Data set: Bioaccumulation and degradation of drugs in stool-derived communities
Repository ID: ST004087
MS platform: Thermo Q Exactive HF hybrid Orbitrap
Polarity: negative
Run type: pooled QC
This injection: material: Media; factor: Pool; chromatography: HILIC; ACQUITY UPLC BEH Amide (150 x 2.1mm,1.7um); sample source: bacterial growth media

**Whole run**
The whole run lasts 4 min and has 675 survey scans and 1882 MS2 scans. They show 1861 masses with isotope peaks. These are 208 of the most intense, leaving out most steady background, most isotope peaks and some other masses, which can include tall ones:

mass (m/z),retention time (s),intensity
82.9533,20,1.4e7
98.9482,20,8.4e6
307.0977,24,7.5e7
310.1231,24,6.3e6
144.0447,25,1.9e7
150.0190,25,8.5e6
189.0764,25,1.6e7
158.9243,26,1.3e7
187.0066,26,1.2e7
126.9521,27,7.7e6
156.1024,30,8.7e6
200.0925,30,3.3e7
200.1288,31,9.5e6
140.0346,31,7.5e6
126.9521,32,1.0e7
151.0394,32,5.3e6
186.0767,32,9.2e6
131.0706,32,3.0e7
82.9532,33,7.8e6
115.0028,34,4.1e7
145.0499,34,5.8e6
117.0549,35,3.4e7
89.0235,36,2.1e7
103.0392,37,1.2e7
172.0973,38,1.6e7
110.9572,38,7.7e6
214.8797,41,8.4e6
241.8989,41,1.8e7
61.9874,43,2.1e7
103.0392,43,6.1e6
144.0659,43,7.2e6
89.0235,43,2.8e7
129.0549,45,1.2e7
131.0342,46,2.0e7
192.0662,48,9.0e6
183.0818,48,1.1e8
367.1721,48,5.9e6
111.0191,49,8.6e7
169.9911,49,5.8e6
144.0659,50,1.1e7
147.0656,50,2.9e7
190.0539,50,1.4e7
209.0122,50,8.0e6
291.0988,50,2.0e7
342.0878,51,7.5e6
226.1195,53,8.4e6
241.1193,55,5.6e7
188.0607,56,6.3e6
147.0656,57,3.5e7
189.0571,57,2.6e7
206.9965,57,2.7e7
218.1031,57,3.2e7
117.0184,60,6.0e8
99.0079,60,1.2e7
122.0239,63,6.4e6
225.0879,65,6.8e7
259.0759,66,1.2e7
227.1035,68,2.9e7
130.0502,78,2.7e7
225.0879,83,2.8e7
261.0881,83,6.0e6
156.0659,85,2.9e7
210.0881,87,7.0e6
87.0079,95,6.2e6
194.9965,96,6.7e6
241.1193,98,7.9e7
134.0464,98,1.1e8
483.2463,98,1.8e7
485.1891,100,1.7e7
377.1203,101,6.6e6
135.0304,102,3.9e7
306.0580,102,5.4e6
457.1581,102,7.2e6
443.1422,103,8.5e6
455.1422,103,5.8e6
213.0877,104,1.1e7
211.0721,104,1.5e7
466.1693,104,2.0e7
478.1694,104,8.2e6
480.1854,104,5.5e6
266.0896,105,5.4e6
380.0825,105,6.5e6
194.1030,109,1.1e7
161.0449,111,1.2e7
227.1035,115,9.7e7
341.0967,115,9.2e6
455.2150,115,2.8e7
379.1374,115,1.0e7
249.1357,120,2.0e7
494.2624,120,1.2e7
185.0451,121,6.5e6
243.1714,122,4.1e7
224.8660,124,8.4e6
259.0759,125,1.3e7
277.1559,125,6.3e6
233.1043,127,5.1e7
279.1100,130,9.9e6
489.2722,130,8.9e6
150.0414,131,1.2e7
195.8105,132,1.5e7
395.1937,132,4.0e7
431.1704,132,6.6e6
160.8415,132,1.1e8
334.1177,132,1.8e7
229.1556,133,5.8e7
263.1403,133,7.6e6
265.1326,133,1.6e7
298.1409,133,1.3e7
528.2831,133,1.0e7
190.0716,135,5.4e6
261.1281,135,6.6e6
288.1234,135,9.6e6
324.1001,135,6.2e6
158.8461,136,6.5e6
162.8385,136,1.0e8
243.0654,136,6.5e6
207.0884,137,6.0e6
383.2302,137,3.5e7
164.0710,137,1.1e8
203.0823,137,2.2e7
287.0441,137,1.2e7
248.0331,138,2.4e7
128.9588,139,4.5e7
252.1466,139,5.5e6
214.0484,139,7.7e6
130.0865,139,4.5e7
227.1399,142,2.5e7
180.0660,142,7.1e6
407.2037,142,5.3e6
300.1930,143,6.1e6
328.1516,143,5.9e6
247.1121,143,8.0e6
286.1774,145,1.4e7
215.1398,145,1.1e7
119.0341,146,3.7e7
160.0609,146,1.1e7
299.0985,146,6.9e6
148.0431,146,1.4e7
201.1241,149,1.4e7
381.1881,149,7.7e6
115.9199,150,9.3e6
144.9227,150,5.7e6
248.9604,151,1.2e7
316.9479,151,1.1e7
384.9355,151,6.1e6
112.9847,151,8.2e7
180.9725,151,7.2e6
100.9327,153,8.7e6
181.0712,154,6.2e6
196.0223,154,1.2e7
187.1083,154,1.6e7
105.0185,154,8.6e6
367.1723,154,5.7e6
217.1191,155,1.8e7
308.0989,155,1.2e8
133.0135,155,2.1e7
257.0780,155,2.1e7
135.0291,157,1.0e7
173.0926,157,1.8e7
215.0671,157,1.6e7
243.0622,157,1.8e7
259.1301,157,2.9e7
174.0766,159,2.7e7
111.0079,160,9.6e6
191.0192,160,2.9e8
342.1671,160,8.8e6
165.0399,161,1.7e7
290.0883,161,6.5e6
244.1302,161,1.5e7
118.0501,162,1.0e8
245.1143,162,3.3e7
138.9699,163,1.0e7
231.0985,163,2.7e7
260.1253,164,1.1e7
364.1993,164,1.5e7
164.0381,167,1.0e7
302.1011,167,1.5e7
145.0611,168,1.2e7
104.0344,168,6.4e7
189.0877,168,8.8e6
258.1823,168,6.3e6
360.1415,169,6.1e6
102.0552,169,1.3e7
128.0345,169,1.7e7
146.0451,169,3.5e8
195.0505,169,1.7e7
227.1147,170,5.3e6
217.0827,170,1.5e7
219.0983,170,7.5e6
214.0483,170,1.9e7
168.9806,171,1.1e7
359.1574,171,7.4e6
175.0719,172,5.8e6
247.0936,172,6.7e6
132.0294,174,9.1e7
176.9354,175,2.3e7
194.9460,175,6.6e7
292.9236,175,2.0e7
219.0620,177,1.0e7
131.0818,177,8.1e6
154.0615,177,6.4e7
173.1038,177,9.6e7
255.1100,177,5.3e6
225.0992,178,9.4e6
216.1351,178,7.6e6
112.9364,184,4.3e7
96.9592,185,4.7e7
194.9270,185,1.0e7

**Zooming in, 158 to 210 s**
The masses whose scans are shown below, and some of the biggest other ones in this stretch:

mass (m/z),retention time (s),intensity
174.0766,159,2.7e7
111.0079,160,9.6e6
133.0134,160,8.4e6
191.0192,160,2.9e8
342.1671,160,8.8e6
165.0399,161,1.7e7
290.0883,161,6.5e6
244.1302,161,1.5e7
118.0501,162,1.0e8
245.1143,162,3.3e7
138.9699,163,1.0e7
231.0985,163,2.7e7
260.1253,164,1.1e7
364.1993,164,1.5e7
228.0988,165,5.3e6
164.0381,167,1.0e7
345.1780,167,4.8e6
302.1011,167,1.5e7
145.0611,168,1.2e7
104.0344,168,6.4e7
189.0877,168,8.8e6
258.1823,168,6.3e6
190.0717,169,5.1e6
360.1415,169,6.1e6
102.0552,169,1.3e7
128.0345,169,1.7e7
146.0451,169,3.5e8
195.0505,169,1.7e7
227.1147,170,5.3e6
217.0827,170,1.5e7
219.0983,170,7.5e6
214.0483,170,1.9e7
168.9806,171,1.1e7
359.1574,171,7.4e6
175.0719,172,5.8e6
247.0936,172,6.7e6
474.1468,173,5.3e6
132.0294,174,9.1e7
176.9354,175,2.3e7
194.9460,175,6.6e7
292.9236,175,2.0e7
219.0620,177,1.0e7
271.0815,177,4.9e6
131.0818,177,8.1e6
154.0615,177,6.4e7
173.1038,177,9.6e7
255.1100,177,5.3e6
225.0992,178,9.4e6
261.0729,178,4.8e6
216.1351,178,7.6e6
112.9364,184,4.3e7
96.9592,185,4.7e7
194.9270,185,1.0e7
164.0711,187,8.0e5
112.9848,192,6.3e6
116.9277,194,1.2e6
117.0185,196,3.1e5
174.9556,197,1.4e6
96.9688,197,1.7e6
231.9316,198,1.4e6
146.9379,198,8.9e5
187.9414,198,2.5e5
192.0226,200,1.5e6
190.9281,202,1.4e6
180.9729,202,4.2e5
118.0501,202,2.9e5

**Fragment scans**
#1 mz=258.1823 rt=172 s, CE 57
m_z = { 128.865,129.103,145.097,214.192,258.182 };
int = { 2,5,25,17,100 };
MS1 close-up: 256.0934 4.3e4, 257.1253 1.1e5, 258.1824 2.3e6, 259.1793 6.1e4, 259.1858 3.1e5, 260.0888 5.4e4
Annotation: C12H24N3O3-; most likely C12H25N3O3 as [M-H]-. No structure assigned. Confidence 0.99. Likely class: Carboxylic acids and derivatives.
Candidates for C12H25N3O3 [M-H]-, with the chance of each: isoleucyl-lysine, CCC(C)C(N)C(=O)NC(CCCCN)C(=O)O, p=0.19 | leucyllysine, CC(C)CC(N)C(=O)NC(CCCCN)C(=O)O, p=0.12 | 2-amino-6-(6-aminohexanoylamino)hexanoic acid, NCCCCCC(=O)NCCCCC(N)C(=O)O, p=0.04 | not listed, p=0.65
Fragment ions: 129.103 C6H13N2O- | 145.097 C6H13N2O2- | 214.192 C11H24N3O- loss of CO2 | 258.182 C12H24N3O3- precursor

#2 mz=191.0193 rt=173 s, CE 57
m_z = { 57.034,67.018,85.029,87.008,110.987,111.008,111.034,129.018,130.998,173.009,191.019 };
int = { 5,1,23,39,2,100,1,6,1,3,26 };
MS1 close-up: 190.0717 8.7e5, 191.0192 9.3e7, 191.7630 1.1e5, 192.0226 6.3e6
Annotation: Neutral formula C6H8O7 ([M-H]-); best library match Citric acid, SMILES O=C(O)CC(O)(CC(=O)O)C(=O)O. Belongs to Organic acids and derivatives > Carboxylic acids and derivatives.
Fragment ions: 57.034 C3H5O- | 85.029 C4H5O2- | 87.008 C3H3O3- | 111.008 C5H3O3- loss of CH4O4 | 129.018 C5H5O4- loss of CH2O3 | 130.998 C4H3O5- (*C(O)(CC(=O)O)C(=O)O) | 173.009 C6H5O6- loss of H2O | 191.019 C6H7O7- precursor

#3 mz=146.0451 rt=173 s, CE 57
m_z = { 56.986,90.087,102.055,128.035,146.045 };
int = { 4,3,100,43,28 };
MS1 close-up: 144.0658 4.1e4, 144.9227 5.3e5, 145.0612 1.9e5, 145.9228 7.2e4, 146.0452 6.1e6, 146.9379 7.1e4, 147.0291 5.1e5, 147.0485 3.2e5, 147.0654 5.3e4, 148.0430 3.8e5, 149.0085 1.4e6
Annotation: Ion formula C5H8NO4-; adduct and structure open. Confidence 1.00. Likely class: Carboxylic acids and derivatives. May be an in-source fragment.
Fragment ions: 102.055 C4H8NO2- loss of CO2 | 128.035 C5H6NO3- loss of H2O | 146.045 C5H8NO4- precursor

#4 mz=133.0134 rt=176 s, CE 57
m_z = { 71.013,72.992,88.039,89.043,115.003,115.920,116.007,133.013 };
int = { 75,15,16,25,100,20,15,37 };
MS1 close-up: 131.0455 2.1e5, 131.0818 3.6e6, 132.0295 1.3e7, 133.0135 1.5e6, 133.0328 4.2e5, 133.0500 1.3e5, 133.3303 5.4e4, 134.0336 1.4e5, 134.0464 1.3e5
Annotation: Ion formula C4H5O5-; adduct and structure open. Confidence 1.00.
Fragment ions: 71.013 C3H3O2- loss of CH2O3 | 72.992 C2HO3- loss of C2H4O2 | 115.003 C4H3O4- loss of H2O | 133.013 C4H5O5- precursor

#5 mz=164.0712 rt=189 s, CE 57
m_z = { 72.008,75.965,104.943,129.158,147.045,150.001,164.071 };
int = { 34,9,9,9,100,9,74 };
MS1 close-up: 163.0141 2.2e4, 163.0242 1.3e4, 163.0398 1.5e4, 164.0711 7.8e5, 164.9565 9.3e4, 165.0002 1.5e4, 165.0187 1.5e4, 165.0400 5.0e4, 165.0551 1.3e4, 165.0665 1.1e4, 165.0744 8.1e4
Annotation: Likely Phenylalanine, NC(Cc1ccccc1)C(=O)O (C9H11NO2, [M-H]-). Confidence 0.77. Likely class: Carboxylic acids and derivatives.
Candidates for C9H11NO2 [M-H]-, with the chance of each: Phenylalanine, NC(Cc1ccccc1)C(=O)O, p=0.77 | not listed, p=0.23
Fragment ions: 72.008 C2H2NO2- loss of C7H8 | 147.045 C9H7O2- loss of NH3 | 164.071 C9H10NO2- precursor

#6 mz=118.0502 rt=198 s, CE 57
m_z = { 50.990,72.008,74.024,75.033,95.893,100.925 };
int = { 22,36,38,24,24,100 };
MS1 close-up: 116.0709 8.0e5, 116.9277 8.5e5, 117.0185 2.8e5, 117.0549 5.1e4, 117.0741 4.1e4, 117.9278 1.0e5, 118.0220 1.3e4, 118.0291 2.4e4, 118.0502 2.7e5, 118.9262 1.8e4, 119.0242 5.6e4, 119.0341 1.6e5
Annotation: Ion formula C4H8NO3-; adduct and structure open.

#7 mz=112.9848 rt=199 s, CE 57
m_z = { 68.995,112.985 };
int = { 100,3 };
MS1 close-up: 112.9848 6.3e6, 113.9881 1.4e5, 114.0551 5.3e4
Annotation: Likely Trifluoroacetic acid, O=C(O)C(F)(F)F (C2HF3O2, [M-H]-). Confidence 0.77. Likely class: Carboxylic acids and derivatives. This scan alone may not settle the call.
Candidates for C2HF3O2 [M-H]-, with the chance of each: Trifluoroacetic acid, O=C(O)C(F)(F)F, p=0.77 | not listed, p=0.23
Fragment ions: 68.995 CF3- loss of CO2 | 112.985 C2F3O2- precursor

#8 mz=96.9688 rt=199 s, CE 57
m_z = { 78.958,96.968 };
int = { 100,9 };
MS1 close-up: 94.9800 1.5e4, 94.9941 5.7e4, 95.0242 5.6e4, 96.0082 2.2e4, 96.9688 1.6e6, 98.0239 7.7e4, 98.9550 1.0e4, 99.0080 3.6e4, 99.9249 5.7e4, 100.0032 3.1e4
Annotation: Best ion formula, uncertain: CH2ClO3-. This scan alone may not settle the call. Confidence 0.79.
Fragment ions: 78.958 CClO2- loss of H2O | 96.968 CH2ClO3- precursor

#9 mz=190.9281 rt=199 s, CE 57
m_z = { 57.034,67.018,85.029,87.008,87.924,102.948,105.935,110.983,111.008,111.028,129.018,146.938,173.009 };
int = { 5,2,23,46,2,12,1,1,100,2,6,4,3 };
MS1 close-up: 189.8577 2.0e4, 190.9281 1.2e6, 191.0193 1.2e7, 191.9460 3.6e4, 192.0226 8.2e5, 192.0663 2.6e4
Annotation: Reads as inorganic or metal-containing ion. This scan alone may not settle the call. Confidence 0.78. The spectrum may be mixed.

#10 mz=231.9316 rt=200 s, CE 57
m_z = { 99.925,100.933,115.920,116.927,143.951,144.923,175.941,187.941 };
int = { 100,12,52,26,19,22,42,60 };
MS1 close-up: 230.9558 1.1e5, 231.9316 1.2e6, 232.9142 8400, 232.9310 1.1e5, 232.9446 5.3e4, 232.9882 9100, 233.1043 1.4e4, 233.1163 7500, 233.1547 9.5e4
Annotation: Reads as inorganic or metal-containing ion. Confidence 0.80.

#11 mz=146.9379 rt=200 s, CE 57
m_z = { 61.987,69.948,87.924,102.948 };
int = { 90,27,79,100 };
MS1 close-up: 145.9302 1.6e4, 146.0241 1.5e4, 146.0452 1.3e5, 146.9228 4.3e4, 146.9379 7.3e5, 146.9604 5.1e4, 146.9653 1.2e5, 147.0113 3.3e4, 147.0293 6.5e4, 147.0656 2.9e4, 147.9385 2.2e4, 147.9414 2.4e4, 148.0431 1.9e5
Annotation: Reads as inorganic or metal-containing ion. Confidence 0.80.

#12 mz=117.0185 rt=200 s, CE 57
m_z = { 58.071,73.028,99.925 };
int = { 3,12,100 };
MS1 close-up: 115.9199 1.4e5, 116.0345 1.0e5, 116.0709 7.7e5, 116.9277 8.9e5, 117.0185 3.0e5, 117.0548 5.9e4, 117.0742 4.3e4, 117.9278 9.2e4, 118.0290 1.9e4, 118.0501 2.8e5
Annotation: Best ion formula, uncertain: C4H5O4-. The spectrum may be mixed.

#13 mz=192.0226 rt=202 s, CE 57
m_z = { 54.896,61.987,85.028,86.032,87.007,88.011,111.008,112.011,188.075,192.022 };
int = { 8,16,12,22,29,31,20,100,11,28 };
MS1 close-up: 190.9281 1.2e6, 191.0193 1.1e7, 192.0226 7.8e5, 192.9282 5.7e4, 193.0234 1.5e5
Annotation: Ion formula C6H7O7-; adduct and structure open. What was isolated is the M+1 isotope of that ion.

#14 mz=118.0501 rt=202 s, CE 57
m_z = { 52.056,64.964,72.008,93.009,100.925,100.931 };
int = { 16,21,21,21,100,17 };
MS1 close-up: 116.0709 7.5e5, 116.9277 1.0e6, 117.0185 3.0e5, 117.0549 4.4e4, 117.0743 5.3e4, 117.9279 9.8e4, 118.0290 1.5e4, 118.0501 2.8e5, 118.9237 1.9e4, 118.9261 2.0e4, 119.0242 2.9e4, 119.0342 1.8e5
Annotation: Ion formula C4H8NO3-; adduct and structure open. This scan alone may not settle the call. Some main peaks are unassigned, so the spectrum may be mixed.

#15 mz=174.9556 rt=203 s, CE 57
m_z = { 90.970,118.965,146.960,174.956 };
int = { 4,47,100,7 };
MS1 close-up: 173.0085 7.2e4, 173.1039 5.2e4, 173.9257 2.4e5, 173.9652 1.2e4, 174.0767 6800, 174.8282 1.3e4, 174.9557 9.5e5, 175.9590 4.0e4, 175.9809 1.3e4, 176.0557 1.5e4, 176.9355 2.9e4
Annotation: Probably not a sample metabolite as such: calcium adduct ion, CaC3H3O6-. Confidence 0.89.

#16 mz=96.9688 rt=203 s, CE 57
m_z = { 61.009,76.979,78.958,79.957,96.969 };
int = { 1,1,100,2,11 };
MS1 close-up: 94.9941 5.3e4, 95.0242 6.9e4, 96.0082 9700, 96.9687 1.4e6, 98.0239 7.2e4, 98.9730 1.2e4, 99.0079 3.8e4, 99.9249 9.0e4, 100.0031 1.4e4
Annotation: Reads as inorganic or metal-containing ion. Confidence 0.65.

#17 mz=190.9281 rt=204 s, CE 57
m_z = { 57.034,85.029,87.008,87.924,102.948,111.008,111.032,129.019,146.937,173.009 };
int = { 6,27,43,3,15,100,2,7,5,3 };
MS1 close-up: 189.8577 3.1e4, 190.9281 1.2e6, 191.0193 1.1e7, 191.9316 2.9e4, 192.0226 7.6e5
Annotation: Reads as inorganic or metal-containing ion. This scan alone may not settle the call. Confidence 0.78. The spectrum may be mixed.

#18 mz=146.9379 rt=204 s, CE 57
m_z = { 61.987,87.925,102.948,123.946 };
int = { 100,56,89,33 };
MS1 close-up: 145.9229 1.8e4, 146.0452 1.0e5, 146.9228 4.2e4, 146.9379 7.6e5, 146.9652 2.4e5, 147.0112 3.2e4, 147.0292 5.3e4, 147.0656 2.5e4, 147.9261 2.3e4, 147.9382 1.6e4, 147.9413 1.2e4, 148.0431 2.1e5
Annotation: Reads as inorganic or metal-containing ion. Confidence 0.80.

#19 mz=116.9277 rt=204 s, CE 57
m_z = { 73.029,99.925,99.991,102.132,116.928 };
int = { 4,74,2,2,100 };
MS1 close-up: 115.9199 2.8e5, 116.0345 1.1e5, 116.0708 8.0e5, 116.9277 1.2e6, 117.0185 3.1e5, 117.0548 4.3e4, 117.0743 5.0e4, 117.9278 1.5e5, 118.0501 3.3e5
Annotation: Reads as inorganic or metal-containing ion. Confidence 0.65.

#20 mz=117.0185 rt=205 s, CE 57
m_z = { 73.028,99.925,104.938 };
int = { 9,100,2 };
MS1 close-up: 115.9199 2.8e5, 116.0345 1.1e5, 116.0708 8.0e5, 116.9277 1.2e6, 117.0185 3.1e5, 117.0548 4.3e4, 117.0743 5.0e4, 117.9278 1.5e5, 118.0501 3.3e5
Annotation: Best ion formula, uncertain: C4H5O4-. The spectrum may be mixed.

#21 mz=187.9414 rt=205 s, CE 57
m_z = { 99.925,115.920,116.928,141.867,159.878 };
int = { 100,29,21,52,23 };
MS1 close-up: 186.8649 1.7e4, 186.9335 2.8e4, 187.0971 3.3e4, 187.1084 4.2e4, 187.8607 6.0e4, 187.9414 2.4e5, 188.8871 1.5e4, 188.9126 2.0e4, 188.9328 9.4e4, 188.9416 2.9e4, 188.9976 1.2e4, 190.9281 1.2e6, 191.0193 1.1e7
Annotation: Reads as inorganic or metal-containing ion. Confidence 0.80.

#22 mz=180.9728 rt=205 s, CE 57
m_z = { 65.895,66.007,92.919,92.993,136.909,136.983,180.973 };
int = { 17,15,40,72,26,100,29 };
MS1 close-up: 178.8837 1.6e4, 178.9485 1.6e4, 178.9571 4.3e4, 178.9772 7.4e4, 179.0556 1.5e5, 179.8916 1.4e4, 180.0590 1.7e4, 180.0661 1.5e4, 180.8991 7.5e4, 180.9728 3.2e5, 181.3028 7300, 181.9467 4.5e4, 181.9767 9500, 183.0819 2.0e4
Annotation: Reads as inorganic or metal-containing ion. Confidence 0.80.

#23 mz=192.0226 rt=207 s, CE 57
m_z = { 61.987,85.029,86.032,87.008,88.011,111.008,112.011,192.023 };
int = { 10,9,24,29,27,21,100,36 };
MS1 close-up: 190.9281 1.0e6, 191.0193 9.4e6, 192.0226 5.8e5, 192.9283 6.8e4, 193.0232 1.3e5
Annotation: Best ion formula, uncertain: C6H7O7-. What was isolated is the M+1 isotope of that ion.

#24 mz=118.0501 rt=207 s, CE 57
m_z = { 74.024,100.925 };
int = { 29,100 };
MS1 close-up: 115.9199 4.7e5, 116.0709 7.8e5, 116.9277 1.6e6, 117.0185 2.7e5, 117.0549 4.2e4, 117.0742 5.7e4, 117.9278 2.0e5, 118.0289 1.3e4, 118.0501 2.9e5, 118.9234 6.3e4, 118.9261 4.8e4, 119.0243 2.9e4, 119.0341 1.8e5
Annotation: Ion formula C4H8NO3-; adduct and structure open. This scan alone may not settle the call.

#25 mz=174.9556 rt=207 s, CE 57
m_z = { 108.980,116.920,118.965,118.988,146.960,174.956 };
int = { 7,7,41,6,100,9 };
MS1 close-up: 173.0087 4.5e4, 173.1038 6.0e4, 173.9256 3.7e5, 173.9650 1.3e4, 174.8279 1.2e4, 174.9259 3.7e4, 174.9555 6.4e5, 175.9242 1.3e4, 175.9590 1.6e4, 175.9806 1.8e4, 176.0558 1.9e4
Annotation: Probably not a sample metabolite as such: calcium adduct ion, CaC3H3O6-. This scan alone may not settle the call. Confidence 0.87.

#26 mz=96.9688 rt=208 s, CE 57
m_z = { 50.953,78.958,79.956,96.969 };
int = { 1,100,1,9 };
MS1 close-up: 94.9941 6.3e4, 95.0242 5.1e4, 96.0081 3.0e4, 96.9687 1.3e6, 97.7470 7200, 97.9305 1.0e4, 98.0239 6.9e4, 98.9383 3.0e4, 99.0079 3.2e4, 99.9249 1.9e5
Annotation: Best ion formula, uncertain: CH2ClO3-. This scan alone may not settle the call. Confidence 0.79.
Fragment ions: 78.958 CClO2- loss of H2O | 96.969 CH2ClO3- precursor

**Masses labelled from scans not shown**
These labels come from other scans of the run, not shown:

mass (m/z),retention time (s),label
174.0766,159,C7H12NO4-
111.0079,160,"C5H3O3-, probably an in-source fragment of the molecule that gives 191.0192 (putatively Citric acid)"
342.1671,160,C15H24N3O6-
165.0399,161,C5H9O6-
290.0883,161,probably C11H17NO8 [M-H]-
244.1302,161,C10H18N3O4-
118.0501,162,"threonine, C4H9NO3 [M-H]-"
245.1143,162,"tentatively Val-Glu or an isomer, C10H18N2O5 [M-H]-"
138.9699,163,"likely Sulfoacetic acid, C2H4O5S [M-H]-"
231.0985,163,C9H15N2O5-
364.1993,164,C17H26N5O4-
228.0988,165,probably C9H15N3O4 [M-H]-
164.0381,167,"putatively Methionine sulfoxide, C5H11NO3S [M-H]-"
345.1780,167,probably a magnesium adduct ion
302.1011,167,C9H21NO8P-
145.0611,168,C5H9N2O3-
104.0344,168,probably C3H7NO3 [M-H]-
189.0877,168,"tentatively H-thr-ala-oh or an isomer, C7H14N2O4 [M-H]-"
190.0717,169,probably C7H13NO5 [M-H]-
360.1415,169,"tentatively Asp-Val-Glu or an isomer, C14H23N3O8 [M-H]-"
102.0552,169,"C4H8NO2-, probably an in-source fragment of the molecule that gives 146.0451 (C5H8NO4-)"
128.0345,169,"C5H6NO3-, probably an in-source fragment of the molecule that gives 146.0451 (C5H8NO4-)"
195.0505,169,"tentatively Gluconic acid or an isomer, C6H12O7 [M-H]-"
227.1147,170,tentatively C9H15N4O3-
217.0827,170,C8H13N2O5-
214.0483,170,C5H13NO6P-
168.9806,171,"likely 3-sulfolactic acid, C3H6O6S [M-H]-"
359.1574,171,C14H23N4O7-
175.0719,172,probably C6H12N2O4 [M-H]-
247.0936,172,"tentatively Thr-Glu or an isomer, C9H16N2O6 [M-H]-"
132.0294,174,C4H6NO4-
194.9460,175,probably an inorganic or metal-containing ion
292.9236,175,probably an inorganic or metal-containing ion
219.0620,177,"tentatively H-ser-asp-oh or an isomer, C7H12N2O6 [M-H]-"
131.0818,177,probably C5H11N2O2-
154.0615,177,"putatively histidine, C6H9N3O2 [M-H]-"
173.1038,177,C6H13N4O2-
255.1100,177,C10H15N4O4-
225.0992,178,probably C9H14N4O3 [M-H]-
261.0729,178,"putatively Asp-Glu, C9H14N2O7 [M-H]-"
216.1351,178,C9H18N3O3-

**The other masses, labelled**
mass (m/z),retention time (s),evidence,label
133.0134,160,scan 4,C4H5O5-
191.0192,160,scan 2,"putatively Citric acid, C6H8O7 [M-H]-"
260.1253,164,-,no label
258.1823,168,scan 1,probably C12H25N3O3 [M-H]-
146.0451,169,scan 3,C5H8NO4-
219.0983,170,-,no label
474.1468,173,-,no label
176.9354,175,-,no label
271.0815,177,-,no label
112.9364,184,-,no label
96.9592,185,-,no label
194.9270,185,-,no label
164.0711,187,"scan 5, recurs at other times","likely Phenylalanine, C9H11NO2 [M-H]- (perhaps background, or a peak's tail)"
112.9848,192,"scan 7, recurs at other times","likely Trifluoroacetic acid, C2HF3O2 [M-H]-, usually a lab contaminant (perhaps background, or a peak's tail)"
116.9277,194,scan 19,probably an inorganic or metal-containing ion
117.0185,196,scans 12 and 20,tentatively C4H5O4- (the spectrum may be mixed)
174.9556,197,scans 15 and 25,probably a calcium adduct ion
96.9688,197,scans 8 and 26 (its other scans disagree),tentatively CH2ClO3-
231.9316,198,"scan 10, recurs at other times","probably an inorganic or metal-containing ion (perhaps background, or a peak's tail)"
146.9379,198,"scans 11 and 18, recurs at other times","probably an inorganic or metal-containing ion (perhaps background, or a peak's tail)"
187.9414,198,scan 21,probably an inorganic or metal-containing ion
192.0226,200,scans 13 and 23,perhaps an isotope peak of C6H7O7-
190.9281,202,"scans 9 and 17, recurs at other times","probably an inorganic or metal-containing ion (perhaps background, or a peak's tail)"
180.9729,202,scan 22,probably an inorganic or metal-containing ion
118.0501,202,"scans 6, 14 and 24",probably C4H8NO3-

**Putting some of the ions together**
- At 160 s, 2 masses probably come from one molecule, putatively Citric acid (C6H8O7): 191.0192 [M-H]- and 111.0079 fragment.